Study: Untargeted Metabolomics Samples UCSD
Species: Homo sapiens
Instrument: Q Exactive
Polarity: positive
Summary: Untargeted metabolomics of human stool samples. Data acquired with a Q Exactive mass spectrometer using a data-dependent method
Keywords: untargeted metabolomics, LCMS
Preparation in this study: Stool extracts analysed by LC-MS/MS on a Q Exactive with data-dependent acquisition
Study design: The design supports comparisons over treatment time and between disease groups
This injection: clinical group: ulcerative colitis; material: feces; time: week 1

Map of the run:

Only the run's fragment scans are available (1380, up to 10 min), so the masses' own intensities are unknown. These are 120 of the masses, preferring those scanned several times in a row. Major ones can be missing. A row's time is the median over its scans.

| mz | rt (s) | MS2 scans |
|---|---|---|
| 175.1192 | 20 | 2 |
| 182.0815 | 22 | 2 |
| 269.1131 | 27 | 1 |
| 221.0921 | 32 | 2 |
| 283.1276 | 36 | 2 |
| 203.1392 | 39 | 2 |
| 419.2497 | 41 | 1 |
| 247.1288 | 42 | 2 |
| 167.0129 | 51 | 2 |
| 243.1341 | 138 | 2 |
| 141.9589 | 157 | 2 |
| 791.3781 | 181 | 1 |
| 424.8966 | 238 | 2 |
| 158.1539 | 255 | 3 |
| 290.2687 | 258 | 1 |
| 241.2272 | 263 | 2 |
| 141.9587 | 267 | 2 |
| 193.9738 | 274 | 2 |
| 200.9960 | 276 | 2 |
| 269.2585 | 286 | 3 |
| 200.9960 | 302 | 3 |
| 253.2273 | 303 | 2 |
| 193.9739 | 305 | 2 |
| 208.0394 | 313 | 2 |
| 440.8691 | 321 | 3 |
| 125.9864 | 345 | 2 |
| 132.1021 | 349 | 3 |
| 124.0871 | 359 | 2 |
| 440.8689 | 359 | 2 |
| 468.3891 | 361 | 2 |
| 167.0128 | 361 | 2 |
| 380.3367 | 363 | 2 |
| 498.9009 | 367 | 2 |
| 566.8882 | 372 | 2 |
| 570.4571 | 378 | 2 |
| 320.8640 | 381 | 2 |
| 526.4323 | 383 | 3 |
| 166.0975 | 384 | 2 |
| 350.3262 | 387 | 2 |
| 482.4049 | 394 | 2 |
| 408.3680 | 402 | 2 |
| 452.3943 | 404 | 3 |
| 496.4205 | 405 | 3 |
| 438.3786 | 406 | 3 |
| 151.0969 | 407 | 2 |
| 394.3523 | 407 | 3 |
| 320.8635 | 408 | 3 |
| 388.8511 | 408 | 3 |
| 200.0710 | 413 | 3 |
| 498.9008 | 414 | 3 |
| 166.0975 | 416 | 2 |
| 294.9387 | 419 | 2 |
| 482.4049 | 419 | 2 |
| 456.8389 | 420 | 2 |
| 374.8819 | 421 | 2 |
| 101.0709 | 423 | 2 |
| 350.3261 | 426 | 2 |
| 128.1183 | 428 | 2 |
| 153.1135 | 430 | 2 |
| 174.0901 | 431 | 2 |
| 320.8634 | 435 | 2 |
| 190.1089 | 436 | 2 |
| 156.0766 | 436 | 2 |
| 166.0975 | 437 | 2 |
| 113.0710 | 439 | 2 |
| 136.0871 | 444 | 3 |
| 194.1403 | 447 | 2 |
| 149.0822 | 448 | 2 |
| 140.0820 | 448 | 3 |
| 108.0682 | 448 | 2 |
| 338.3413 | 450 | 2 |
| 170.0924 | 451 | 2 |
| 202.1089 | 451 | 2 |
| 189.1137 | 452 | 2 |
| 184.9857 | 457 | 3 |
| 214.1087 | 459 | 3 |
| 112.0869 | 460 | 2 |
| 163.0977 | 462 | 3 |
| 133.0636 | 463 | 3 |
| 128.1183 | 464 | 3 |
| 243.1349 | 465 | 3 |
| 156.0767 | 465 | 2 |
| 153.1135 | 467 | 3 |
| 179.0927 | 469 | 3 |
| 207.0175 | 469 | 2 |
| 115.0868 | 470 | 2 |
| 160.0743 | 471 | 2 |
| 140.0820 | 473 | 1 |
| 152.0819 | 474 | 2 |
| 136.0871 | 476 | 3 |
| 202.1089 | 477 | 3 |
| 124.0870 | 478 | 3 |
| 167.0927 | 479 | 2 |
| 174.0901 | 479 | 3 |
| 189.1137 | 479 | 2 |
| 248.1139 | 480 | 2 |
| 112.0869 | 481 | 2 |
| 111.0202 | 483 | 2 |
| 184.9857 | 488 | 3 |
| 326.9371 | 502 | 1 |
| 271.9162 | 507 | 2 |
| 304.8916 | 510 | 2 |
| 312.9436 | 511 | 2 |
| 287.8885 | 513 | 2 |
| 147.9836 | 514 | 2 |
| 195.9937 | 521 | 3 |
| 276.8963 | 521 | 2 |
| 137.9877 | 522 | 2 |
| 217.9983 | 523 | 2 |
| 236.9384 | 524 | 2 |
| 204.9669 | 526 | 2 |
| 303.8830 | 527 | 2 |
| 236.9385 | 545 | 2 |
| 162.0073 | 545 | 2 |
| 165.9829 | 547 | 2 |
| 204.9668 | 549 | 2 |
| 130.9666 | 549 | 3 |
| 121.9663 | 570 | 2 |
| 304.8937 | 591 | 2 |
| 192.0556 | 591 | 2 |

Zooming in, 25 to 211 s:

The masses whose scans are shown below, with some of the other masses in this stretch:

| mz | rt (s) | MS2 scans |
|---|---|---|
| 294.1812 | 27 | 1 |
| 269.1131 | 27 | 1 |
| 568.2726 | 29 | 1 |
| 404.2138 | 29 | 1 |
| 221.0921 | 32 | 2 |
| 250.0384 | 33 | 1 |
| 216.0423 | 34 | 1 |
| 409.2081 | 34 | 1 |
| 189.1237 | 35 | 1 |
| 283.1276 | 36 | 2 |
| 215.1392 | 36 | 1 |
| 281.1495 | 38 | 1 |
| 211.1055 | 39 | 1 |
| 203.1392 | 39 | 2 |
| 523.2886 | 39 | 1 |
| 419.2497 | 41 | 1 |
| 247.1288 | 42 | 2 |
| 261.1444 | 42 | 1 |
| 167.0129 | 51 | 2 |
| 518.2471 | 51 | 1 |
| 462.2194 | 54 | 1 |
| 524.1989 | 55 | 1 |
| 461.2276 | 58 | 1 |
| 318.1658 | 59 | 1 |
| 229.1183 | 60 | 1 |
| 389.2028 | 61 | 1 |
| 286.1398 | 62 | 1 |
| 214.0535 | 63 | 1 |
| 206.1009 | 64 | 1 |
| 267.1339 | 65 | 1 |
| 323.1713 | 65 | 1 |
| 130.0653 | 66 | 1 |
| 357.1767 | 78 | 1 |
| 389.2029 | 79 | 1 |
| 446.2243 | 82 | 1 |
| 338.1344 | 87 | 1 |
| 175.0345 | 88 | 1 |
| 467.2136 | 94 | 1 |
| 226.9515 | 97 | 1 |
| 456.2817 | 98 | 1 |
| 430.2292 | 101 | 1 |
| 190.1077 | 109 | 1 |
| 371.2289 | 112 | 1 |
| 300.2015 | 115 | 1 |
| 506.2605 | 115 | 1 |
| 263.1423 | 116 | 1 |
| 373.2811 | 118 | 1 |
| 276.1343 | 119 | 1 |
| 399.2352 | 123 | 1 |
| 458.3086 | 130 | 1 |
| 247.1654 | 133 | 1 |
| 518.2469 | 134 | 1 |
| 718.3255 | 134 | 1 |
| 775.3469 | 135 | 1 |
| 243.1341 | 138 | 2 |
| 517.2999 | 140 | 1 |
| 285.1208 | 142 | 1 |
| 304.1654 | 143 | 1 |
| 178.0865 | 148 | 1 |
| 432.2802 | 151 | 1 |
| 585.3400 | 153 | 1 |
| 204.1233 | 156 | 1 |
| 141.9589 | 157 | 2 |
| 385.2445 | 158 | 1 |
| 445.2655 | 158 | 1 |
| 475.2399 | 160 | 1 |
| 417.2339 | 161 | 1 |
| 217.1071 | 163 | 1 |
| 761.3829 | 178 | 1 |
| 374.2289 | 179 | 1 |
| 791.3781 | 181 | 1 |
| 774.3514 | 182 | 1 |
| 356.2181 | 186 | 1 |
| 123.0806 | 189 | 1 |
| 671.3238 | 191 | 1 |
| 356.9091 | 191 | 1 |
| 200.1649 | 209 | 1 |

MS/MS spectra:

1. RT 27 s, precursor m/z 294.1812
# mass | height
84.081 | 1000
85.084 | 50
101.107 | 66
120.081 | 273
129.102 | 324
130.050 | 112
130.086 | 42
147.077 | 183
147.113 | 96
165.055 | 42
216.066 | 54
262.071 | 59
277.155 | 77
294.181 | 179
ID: Tentatively Lysylphenylalanine, NCCCCC(N)C(=O)NC(Cc1ccccc1)C(=O)O or a related isomer (C15H23N3O3, [M+H]+). Estimated probability 0.52.
Ranked candidates for C15H23N3O3 [M+H]+: Lysylphenylalanine, NCCCCC(N)C(=O)NC(Cc1ccccc1)C(=O)O 0.40; phenylalanyllysine, NCCCCC(NC(=O)C(N)Cc1ccccc1)C(=O)O 0.14; other 0.46
Annotated peaks: 84.081 C5H10N+; 101.107 C5H13N2+; 120.081 C8H10N+; 129.102 C6H13N2O+; 130.050 C5H8NO3+; 130.086 C6H12NO2+; 147.077 C5H11N2O3+; 147.113 C6H15N2O2+; 165.055 C9H9O3+; 277.155 C15H21N2O3+ (NH3 lost); 294.181 precursor

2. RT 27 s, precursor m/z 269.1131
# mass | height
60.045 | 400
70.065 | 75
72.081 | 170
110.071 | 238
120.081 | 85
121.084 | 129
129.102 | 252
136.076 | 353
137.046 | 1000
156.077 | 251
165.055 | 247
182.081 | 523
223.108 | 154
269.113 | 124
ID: Tentatively Ser-Tyr, NC(CO)C(=O)NC(Cc1ccc(O)cc1)C(=O)O or a related isomer (C12H16N2O5, [M+H]+). Estimated probability 0.54. Class: Carboxylic acids and derivatives.
Annotated peaks: 60.045 C2H6NO+; 70.065 C4H8N+; 72.081 C4H10N+; 120.081 C8H10N+; 129.102 C6H13N2O+; 136.076 C8H10NO+; 165.055 C9H9O3+; 182.081 C9H12NO3+ (C3H5NO2 lost); 223.108 C11H15N2O3+ (CH2O2 lost); 269.113 precursor

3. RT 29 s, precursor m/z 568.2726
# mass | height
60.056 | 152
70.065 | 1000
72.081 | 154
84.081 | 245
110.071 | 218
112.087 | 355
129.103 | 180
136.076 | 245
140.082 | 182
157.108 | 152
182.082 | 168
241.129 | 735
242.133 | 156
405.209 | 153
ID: Ion C24H38N7O9+, likely [M+H]+ of C24H37N7O9; structure open. Estimated probability 0.76.
Ranked candidates for C24H37N7O9 [M+H]+: CC(O)C(NC(=O)C(CCC(=O)O)NC(=O)C(N)CCCNC(=N)N)C(=O)NC(Cc1ccc(O)cc1)C(=O)O (in silico) 0.09; CC(O)C(NC(=O)C(Cc1ccc(O)cc1)NC(=O)C(CCC(=O)O)NC(=O)C(N)CCCNC(=N)N)C(=O)O (in silico) 0.05; other 0.86
Annotated peaks: 70.065 C4H8N+; 72.081 C4H10N+; 84.081 C5H10N+; 110.071 C5H8N3+; 112.087 C5H10N3+; 129.103 C6H13N2O+; 136.076 C8H10NO+; 140.082 C6H10N3O+; 157.108 C6H13N4O+; 182.082 C9H12NO3+; 241.129 C10H17N4O3+; 405.209 C15H29N6O7+

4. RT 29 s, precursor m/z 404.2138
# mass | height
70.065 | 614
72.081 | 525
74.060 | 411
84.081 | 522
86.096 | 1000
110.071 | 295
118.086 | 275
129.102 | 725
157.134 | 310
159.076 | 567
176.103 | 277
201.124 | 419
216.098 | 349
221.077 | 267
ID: Best ion formula, uncertain: C16H30N5O7+. Estimated probability 0.78.
Annotated peaks: 70.065 C4H8N+; 72.081 C4H10N+; 74.060 C3H8NO+; 84.081 C5H10N+; 86.096 C5H12N+; 110.071 C5H8N3+; 118.086 C5H12NO2+; 129.102 C6H13N2O+; 157.134 C8H17N2O+; 159.076 C6H11N2O3+; 176.103 C6H14N3O3+; 201.124 C9H17N2O3+; 216.098 C8H14N3O4+; 221.077 C7H13N2O6+

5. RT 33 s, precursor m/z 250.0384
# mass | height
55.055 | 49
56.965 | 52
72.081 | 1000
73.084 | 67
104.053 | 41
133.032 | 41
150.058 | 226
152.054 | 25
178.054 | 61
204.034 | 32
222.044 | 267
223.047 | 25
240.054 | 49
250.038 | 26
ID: Formula candidates: C8H12NO6S+, score 0.14. Neutral losses: CO to 222.044. Small ions: 72.081 C4H10N+.

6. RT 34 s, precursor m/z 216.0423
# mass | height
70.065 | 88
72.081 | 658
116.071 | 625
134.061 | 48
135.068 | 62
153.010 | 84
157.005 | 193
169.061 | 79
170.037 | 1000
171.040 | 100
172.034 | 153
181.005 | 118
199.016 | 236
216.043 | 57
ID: Tentatively 3-Chlorotyrosine, NC(Cc1ccc(O)c(Cl)c1)C(=O)O (C9H10ClNO3, [M+H]+). Estimated probability 0.68.
Ranked candidates for C9H10ClNO3 [M+H]+: 3-Chlorotyrosine, NC(Cc1ccc(O)c(Cl)c1)C(=O)O 0.68; other 0.32
Annotated peaks: 70.065 C4H8N+; 116.071 C5H10NO2+ (C4HClO lost); 134.061 C8H8NO+ (CH3ClO2 lost); 153.010 C8H6ClO+ (CH5NO2 lost); 157.005 C7H6ClO2+ (C2H5NO lost); 170.037 C8H9ClNO+ (CH2O2 lost); 181.005 C9H6ClO2+ (H2O + NH3 lost); 199.016 C9H8ClO3+ (NH3 lost); 216.043 precursor

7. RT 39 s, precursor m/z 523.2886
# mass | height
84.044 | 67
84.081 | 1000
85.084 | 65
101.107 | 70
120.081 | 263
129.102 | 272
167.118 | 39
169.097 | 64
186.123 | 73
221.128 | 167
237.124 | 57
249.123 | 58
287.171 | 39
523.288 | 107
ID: Best ion formula, uncertain: C24H39N6O7+. Estimated probability 0.70.
Annotated peaks: 84.044 C4H6NO+; 84.081 C5H10N+; 101.107 C5H13N2+; 120.081 C8H10N+; 129.102 C6H13N2O+; 169.097 C8H13N2O2+; 186.123 C8H16N3O2+; 221.128 C12H17N2O2+; 237.124 C12H17N2O3+; 249.123 C13H17N2O3+; 523.288 precursor

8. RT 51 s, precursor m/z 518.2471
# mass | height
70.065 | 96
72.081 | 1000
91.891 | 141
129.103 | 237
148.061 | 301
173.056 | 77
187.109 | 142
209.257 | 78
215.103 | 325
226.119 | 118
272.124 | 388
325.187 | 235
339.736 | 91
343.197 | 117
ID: Small ions: 173.056 C6H9N2O4+, 148.061 C5H10NO4+, 129.103 C6H13N2O+, 72.081 C4H10N+, 70.065 C4H8N+.

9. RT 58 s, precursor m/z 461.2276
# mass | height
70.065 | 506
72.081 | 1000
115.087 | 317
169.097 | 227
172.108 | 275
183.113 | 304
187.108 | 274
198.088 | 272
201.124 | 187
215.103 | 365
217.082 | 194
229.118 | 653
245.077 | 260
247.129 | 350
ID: Formula candidates: C24H33N2O7+, score 0.44. Small ions: 172.108 C7H14N3O2+, 169.097 C8H13N2O2+, 115.087 C5H11N2O+, 72.081 C4H10N+, 70.065 C4H8N+.

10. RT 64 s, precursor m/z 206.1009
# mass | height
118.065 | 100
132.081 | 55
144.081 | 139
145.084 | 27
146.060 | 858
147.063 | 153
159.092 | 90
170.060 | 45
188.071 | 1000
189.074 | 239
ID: [M+H]+ of C11H12N2O2, probably Tryptophan, NC(Cc1c[nH]c2ccccc12)C(=O)O. What was isolated is the M+1 isotope of that ion. Estimated probability 0.76.

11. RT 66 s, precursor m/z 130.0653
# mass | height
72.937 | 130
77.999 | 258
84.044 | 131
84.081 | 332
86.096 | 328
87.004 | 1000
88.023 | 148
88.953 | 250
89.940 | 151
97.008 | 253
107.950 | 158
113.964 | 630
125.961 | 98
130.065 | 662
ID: Best ion formula, uncertain: C9H8N+. Another ion of the same compound would help confirm this. Much of the strong signal is not assigned to this ion.

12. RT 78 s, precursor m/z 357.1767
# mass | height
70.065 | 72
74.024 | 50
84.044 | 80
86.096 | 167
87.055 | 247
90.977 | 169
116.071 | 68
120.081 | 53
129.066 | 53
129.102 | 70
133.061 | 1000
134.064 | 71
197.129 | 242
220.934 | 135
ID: Ion C15H25N4O6+, likely [M+H]+ of C15H24N4O6; structure open. Estimated probability 0.85.
Ranked candidates for C15H24N4O6 [M+H]+: CC(C)CC(NC(=O)C1CCC(=O)N1)C(=O)NC(CC(N)=O)C(=O)O (in silico) 0.06; CCC(C)C(NC(=O)C1CCC(=O)N1)C(=O)NC(CC(N)=O)C(=O)O (in silico) 0.05; other 0.89
Annotated peaks: 70.065 C4H8N+; 74.024 C2H4NO2+; 84.044 C4H6NO+; 86.096 C5H12N+; 87.055 C3H7N2O+; 116.071 C5H10NO2+; 120.081 C8H10N+; 129.066 C5H9N2O2+; 129.102 C6H13N2O+; 133.061 C4H9N2O3+; 197.129 C10H17N2O2+

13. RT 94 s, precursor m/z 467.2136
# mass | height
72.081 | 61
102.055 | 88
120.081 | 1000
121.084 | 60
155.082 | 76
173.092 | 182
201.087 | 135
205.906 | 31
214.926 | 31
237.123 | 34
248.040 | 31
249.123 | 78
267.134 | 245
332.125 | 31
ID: Best ion formula, uncertain: C21H31N4O8+. Estimated probability 0.77.
Ranked candidates for C21H30N4O8 [M+H]+: CC(N)C(=O)NC(CCC(=O)O)C(=O)NC(C(=O)NC(Cc1ccccc1)C(=O)O)C(C)O 0.09; CC(N)C(=O)NC(CCC(=O)O)C(=O)NC(Cc1ccccc1)C(=O)NC(C(=O)O)C(C)O (in silico) 0.03; other 0.88
Annotated peaks: 72.081 C4H10N+; 102.055 C4H8NO2+; 120.081 C8H10N+; 155.082 C7H11N2O2+; 173.092 C7H13N2O3+; 201.087 C8H13N2O4+; 249.123 C13H17N2O3+; 267.134 C13H19N2O4+

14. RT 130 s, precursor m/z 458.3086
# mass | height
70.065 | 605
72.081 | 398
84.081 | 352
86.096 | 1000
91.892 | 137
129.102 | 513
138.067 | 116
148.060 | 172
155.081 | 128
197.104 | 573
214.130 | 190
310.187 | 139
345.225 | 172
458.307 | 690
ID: Ion C20H40N7O5+, likely [M+H]+ of C20H39N7O5; structure open. Estimated probability 0.83.
Annotated peaks: 70.065 C4H8N+; 72.081 C4H10N+; 84.081 C5H10N+; 86.096 C5H12N+; 129.102 C6H13N2O+; 138.067 C6H8N3O+; 148.060 C5H10NO4+; 155.081 C7H11N2O2+; 197.104 C8H13N4O2+; 214.130 C8H16N5O2+; 310.187 C14H24N5O3+; 345.225 C14H29N6O4+; 458.307 precursor

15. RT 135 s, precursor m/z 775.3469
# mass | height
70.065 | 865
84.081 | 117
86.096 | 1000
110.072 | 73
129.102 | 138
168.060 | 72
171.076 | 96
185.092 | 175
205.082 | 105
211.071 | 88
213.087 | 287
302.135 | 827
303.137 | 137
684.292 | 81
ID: Ion C31H51N8O15+, likely [M+H]+ of C31H50N8O15; structure open. Estimated probability 0.76.
Annotated peaks: 70.065 C4H8N+; 84.081 C5H10N+; 86.096 C5H12N+; 110.072 C5H8N3+; 129.102 C6H13N2O+; 171.076 C7H11N2O3+; 185.092 C8H13N2O3+; 205.082 C7H13N2O5+; 211.071 C9H11N2O4+; 213.087 C9H13N2O4+; 302.135 C12H20N3O6+

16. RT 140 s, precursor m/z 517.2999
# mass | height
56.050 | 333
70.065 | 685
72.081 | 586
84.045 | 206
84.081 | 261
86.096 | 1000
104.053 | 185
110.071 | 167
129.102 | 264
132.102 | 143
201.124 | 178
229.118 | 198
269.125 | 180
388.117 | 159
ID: Small ions: 132.102 C6H14NO2+, 129.102 C6H13N2O+, 110.071 C5H8N3+, 86.096 C5H12N+, 84.081 C5H10N+, 84.045 C4H6NO+, 72.081 C4H10N+, 70.065 C4H8N+, 56.050 C3H6N+.

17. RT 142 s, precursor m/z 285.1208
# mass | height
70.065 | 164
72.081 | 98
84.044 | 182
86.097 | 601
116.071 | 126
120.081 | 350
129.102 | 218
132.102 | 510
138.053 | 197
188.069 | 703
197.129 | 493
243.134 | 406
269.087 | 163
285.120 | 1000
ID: Ion C14H18N2NaO3+, likely [M+Na]+ of C14H18N2O3; structure open. This scan alone may not settle the call. Estimated probability 0.71.
Annotated peaks: 70.065 C4H8N+; 72.081 C4H10N+; 84.044 C4H6NO+; 86.097 C5H12N+; 116.071 C5H10NO2+; 120.081 C8H10N+; 129.102 C6H13N2O+; 132.102 C6H14NO2+; 138.053 C5H9NNaO2+; 188.069 C9H11NNaO2+ (C5H7NO lost); 197.129 C10H17N2O2+ (C4HNaO lost); 285.120 precursor

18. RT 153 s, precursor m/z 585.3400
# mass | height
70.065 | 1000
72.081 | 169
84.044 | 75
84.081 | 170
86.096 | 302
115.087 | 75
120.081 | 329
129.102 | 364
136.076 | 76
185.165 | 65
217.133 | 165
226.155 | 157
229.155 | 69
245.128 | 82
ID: Formula candidates: C30H45N6O6+, score 0.10. Small ions: 136.076 C8H10NO+, 129.102 C6H13N2O+, 120.081 C8H10N+, 115.087 C5H11N2O+, 86.096 C5H12N+, 84.081 C5H10N+, 84.044 C4H6NO+, 72.081 C4H10N+, 70.065 C4H8N+.

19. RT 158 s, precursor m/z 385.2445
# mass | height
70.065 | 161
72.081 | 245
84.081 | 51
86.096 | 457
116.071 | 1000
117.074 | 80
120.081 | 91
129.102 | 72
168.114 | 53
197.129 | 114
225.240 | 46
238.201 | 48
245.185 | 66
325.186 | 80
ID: Ion C18H33N4O5+, likely [M+H]+ of C18H32N4O5; structure open. This scan alone may not settle the call. Estimated probability 0.91.
Ranked candidates for C18H32N4O5 [M+H]+: CC(C)CC(NC(=O)C1CCCN1C(=O)CNC(=O)C(N)C(C)C)C(=O)O (in silico) 0.04; CCC(C)C(NC(=O)C1CCCN1C(=O)CNC(=O)C(N)C(C)C)C(=O)O (in silico) 0.03; CCC(C)C(NC(=O)C1CCCN1C(=O)C(NC(=O)CN)C(C)C)C(=O)O (in silico) 0.03; other 0.90
Annotated peaks: 70.065 C4H8N+; 72.081 C4H10N+; 84.081 C5H10N+; 86.096 C5H12N+; 116.071 C5H10NO2+; 120.081 C8H10N+; 129.102 C6H13N2O+; 168.114 C8H14N3O+; 197.129 C10H17N2O2+; 245.185 C12H25N2O3+; 325.186 C15H25N4O4+ (C3H8O lost)

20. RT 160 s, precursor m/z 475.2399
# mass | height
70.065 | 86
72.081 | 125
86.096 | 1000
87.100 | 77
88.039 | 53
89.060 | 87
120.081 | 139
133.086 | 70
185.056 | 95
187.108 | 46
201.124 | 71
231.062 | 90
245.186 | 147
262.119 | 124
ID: Ion C20H35N4O9+, likely [M+H]+ of C20H34N4O9; structure open. Estimated probability 0.93. Class: Polypeptides. This scan alone may not settle the call.
Annotated peaks: 70.065 C4H8N+; 72.081 C4H10N+; 86.096 C5H12N+; 88.039 C3H6NO2+; 89.060 C4H9O2+; 120.081 C8H10N+; 133.086 C6H13O3+; 185.056 C7H9N2O4+; 187.108 C8H15N2O3+; 201.124 C9H17N2O3+; 231.062 C8H11N2O6+; 245.186 C12H25N2O3+

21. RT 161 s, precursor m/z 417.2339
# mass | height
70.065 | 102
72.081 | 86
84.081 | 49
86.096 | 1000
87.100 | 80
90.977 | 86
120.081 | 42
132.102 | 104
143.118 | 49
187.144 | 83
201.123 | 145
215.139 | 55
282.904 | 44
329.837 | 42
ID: Ion C18H33N4O7+, likely [M+H]+ of C18H32N4O7; structure open. This scan alone may not settle the call. Estimated probability 0.88.
Annotated peaks: 70.065 C4H8N+; 72.081 C4H10N+; 84.081 C5H10N+; 86.096 C5H12N+; 120.081 C8H10N+; 132.102 C6H14NO2+; 143.118 C7H15N2O+; 187.144 C9H19N2O2+; 201.123 C9H17N2O3+; 215.139 C10H19N2O3+

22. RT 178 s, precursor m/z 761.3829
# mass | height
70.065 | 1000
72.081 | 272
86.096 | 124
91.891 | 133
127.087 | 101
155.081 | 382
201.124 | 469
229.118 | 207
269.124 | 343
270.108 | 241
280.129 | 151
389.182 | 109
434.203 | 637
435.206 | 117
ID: Ion C35H53N8O11+, likely [M+H]+ of C35H52N8O11; structure open. Estimated probability 0.72.
Annotated peaks: 70.065 C4H8N+; 72.081 C4H10N+; 86.096 C5H12N+; 127.087 C6H11N2O+; 155.081 C7H11N2O2+; 201.124 C9H17N2O3+; 229.118 C10H17N2O4+; 270.108 C11H16N3O5+; 280.129 C13H18N3O4+

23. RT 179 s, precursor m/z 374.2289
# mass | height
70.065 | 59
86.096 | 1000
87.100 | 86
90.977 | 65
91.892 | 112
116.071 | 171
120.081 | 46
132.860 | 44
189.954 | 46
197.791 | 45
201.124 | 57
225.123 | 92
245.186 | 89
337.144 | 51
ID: Best ion formula, uncertain: C17H32N3O6+. This scan alone may not settle the call. Estimated probability 0.73.
Ranked candidates for C17H31N3O6 [M+H]+: Leu-Glu-Ile, CCC(C)C(NC(=O)C(CCC(=O)O)NC(=O)C(N)CC(C)C)C(=O)O 0.05; Leu-Leu-Glu, CC(C)CC(N)C(=O)NC(CC(C)C)C(=O)NC(CCC(=O)O)C(=O)O 0.04; Ile-Ile-Glu, CCC(C)C(N)C(=O)NC(C(=O)NC(CCC(=O)O)C(=O)O)C(C)CC 0.03; other 0.88
Annotated peaks: 70.065 C4H8N+; 86.096 C5H12N+; 116.071 C5H10NO2+; 120.081 C8H10N+; 201.124 C9H17N2O3+; 225.123 C11H17N2O3+; 245.186 C12H25N2O3+

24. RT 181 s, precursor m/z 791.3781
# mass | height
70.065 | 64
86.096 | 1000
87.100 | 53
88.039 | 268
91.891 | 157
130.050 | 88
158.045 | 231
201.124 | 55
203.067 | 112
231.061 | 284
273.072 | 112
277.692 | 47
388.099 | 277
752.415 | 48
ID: Best ion formula, uncertain: C32H55N8O15+. Estimated probability 0.65.
Annotated peaks: 70.065 C4H8N+; 86.096 C5H12N+; 88.039 C3H6NO2+; 130.050 C5H8NO3+; 158.045 C6H8NO4+; 201.124 C9H17N2O3+; 231.061 C8H11N2O6+; 273.072 C10H13N2O7+; 388.099 C14H18N3O10+

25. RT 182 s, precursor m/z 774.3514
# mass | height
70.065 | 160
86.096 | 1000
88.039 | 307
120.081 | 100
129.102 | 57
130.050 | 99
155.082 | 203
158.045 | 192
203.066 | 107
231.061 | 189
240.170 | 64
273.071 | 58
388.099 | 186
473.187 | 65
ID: Small ions: 158.045 C6H8NO4+, 155.082 C7H11N2O2+, 130.050 C5H8NO3+, 129.102 C6H13N2O+, 120.081 C8H10N+, 88.039 C3H6NO2+, 86.096 C5H12N+, 70.065 C4H8N+.

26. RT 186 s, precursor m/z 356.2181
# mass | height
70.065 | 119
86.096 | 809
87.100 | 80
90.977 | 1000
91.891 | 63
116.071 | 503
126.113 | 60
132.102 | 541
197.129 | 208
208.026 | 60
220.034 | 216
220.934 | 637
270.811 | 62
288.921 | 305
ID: The ion is C17H30N3O5+. This scan alone may not settle the call. Estimated probability 0.97.
Annotated peaks: 70.065 C4H8N+; 86.096 C5H12N+; 116.071 C5H10NO2+; 132.102 C6H14NO2+; 197.129 C10H17N2O2+

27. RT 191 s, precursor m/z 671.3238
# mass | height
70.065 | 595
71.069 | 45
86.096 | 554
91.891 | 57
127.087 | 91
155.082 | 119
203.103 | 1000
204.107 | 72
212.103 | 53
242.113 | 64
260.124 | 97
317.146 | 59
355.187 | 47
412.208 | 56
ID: Small ions: 155.082 C7H11N2O2+, 127.087 C6H11N2O+, 86.096 C5H12N+, 70.065 C4H8N+.

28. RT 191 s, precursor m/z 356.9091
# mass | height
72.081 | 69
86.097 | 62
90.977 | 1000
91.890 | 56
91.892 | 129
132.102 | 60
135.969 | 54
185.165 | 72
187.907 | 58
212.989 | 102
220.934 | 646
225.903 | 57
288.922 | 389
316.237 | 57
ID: Small ions: 132.102 C6H14NO2+, 86.097 C5H12N+, 72.081 C4H10N+.

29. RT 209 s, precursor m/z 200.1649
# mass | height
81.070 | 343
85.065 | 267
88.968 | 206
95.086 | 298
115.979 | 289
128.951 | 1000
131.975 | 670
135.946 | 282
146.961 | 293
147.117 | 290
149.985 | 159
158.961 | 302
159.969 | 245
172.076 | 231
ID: Best ion formula, uncertain: C11H22NO2+. The call may need more than this one scan. Much of the strong signal is not assigned to this ion.

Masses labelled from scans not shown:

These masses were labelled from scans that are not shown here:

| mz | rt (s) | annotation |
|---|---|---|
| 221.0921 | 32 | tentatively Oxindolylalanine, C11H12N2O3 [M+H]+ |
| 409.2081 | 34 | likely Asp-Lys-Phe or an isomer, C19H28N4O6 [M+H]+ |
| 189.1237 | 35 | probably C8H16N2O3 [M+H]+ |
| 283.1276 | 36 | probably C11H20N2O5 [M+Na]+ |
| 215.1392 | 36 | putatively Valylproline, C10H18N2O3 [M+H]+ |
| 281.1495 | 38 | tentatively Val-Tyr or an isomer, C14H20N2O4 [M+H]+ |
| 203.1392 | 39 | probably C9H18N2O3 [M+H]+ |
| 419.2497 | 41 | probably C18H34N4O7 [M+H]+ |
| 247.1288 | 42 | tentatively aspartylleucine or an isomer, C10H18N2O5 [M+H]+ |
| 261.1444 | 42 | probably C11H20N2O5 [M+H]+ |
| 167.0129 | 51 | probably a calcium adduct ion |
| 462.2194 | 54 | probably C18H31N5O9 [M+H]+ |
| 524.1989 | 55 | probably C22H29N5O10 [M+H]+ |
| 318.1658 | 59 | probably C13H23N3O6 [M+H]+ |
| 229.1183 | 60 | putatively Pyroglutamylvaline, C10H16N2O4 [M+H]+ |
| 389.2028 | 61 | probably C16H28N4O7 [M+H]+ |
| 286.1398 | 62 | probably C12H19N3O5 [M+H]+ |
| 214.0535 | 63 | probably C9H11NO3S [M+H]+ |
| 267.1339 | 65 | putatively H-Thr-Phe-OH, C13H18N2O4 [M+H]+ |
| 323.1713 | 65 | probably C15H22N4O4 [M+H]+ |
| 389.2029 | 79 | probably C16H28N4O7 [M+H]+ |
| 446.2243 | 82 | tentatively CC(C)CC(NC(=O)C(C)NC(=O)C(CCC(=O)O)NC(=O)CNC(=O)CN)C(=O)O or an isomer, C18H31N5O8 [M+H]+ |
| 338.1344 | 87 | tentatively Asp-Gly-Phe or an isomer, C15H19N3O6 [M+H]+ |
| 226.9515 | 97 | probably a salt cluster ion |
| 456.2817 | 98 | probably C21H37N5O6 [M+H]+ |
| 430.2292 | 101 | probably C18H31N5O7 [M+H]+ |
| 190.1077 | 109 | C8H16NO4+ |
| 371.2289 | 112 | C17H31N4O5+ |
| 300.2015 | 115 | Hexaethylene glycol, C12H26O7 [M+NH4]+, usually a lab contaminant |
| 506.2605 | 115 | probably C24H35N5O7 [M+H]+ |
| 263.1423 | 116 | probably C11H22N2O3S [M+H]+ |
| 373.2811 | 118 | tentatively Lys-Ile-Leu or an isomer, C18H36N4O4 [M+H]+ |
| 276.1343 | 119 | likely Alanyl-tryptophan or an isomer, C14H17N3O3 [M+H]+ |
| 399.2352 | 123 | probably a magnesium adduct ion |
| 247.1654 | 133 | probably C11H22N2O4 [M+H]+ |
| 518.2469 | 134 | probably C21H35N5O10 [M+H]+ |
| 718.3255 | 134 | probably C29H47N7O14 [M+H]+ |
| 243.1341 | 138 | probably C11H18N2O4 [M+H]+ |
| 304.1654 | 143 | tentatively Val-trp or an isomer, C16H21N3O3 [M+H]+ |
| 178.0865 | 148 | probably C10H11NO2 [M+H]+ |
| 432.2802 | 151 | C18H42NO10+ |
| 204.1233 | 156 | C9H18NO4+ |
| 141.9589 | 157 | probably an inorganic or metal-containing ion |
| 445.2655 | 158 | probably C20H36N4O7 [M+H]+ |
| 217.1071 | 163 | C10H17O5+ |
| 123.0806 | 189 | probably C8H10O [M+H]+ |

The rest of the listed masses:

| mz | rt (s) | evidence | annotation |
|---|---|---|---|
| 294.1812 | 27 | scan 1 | tentatively Lysylphenylalanine or an isomer, C15H23N3O3 [M+H]+ |
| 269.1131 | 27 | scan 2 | tentatively Ser-Tyr or an isomer, C12H16N2O5 [M+H]+ |
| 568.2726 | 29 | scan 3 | probably C24H37N7O9 [M+H]+ |
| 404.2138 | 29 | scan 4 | tentatively C16H30N5O7+ |
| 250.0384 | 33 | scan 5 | unknown |
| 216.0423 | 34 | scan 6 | tentatively 3-Chlorotyrosine, C9H10ClNO3 [M+H]+ |
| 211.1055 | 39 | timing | probably [M+Na]+ of the molecule that gives 189.1237 (C8H16N2O3) |
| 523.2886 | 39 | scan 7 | tentatively C24H39N6O7+ |
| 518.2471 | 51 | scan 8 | unknown |
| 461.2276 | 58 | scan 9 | unknown |
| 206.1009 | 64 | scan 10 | perhaps an isotope peak of C11H13N2O2+ |
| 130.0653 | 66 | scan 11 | tentatively C9H8N+ (the spectrum may be mixed) |
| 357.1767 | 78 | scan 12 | probably C15H24N4O6 [M+H]+ |
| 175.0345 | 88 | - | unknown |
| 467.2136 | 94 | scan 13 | tentatively C21H31N4O8+ |
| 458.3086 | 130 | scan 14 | probably C20H39N7O5 [M+H]+ |
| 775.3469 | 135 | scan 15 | probably C31H50N8O15 [M+H]+ |
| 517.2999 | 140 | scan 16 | unknown |
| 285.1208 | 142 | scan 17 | probably C14H18N2O3 [M+Na]+ |
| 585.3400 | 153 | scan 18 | unknown |
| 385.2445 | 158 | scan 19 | probably C18H32N4O5 [M+H]+ |
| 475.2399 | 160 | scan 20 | probably C20H34N4O9 [M+H]+ |
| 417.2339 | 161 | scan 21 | probably C18H32N4O7 [M+H]+ |
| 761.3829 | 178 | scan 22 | probably C35H52N8O11 [M+H]+ |
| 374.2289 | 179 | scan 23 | tentatively C17H32N3O6+ |
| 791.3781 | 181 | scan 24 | tentatively C32H55N8O15+ |
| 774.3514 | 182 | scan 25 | unknown |
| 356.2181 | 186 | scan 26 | probably C17H30N3O5+ |
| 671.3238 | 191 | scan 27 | unknown |
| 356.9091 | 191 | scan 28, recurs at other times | unknown (perhaps background, or a peak's tail) |
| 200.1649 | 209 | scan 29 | tentatively C11H22NO2+ (the spectrum may be mixed) |

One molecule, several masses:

- At 35 s, 2 masses probably come from one molecule, C8H16N2O3: 189.1237 [M+H]+ and 211.1055 [M+Na]+.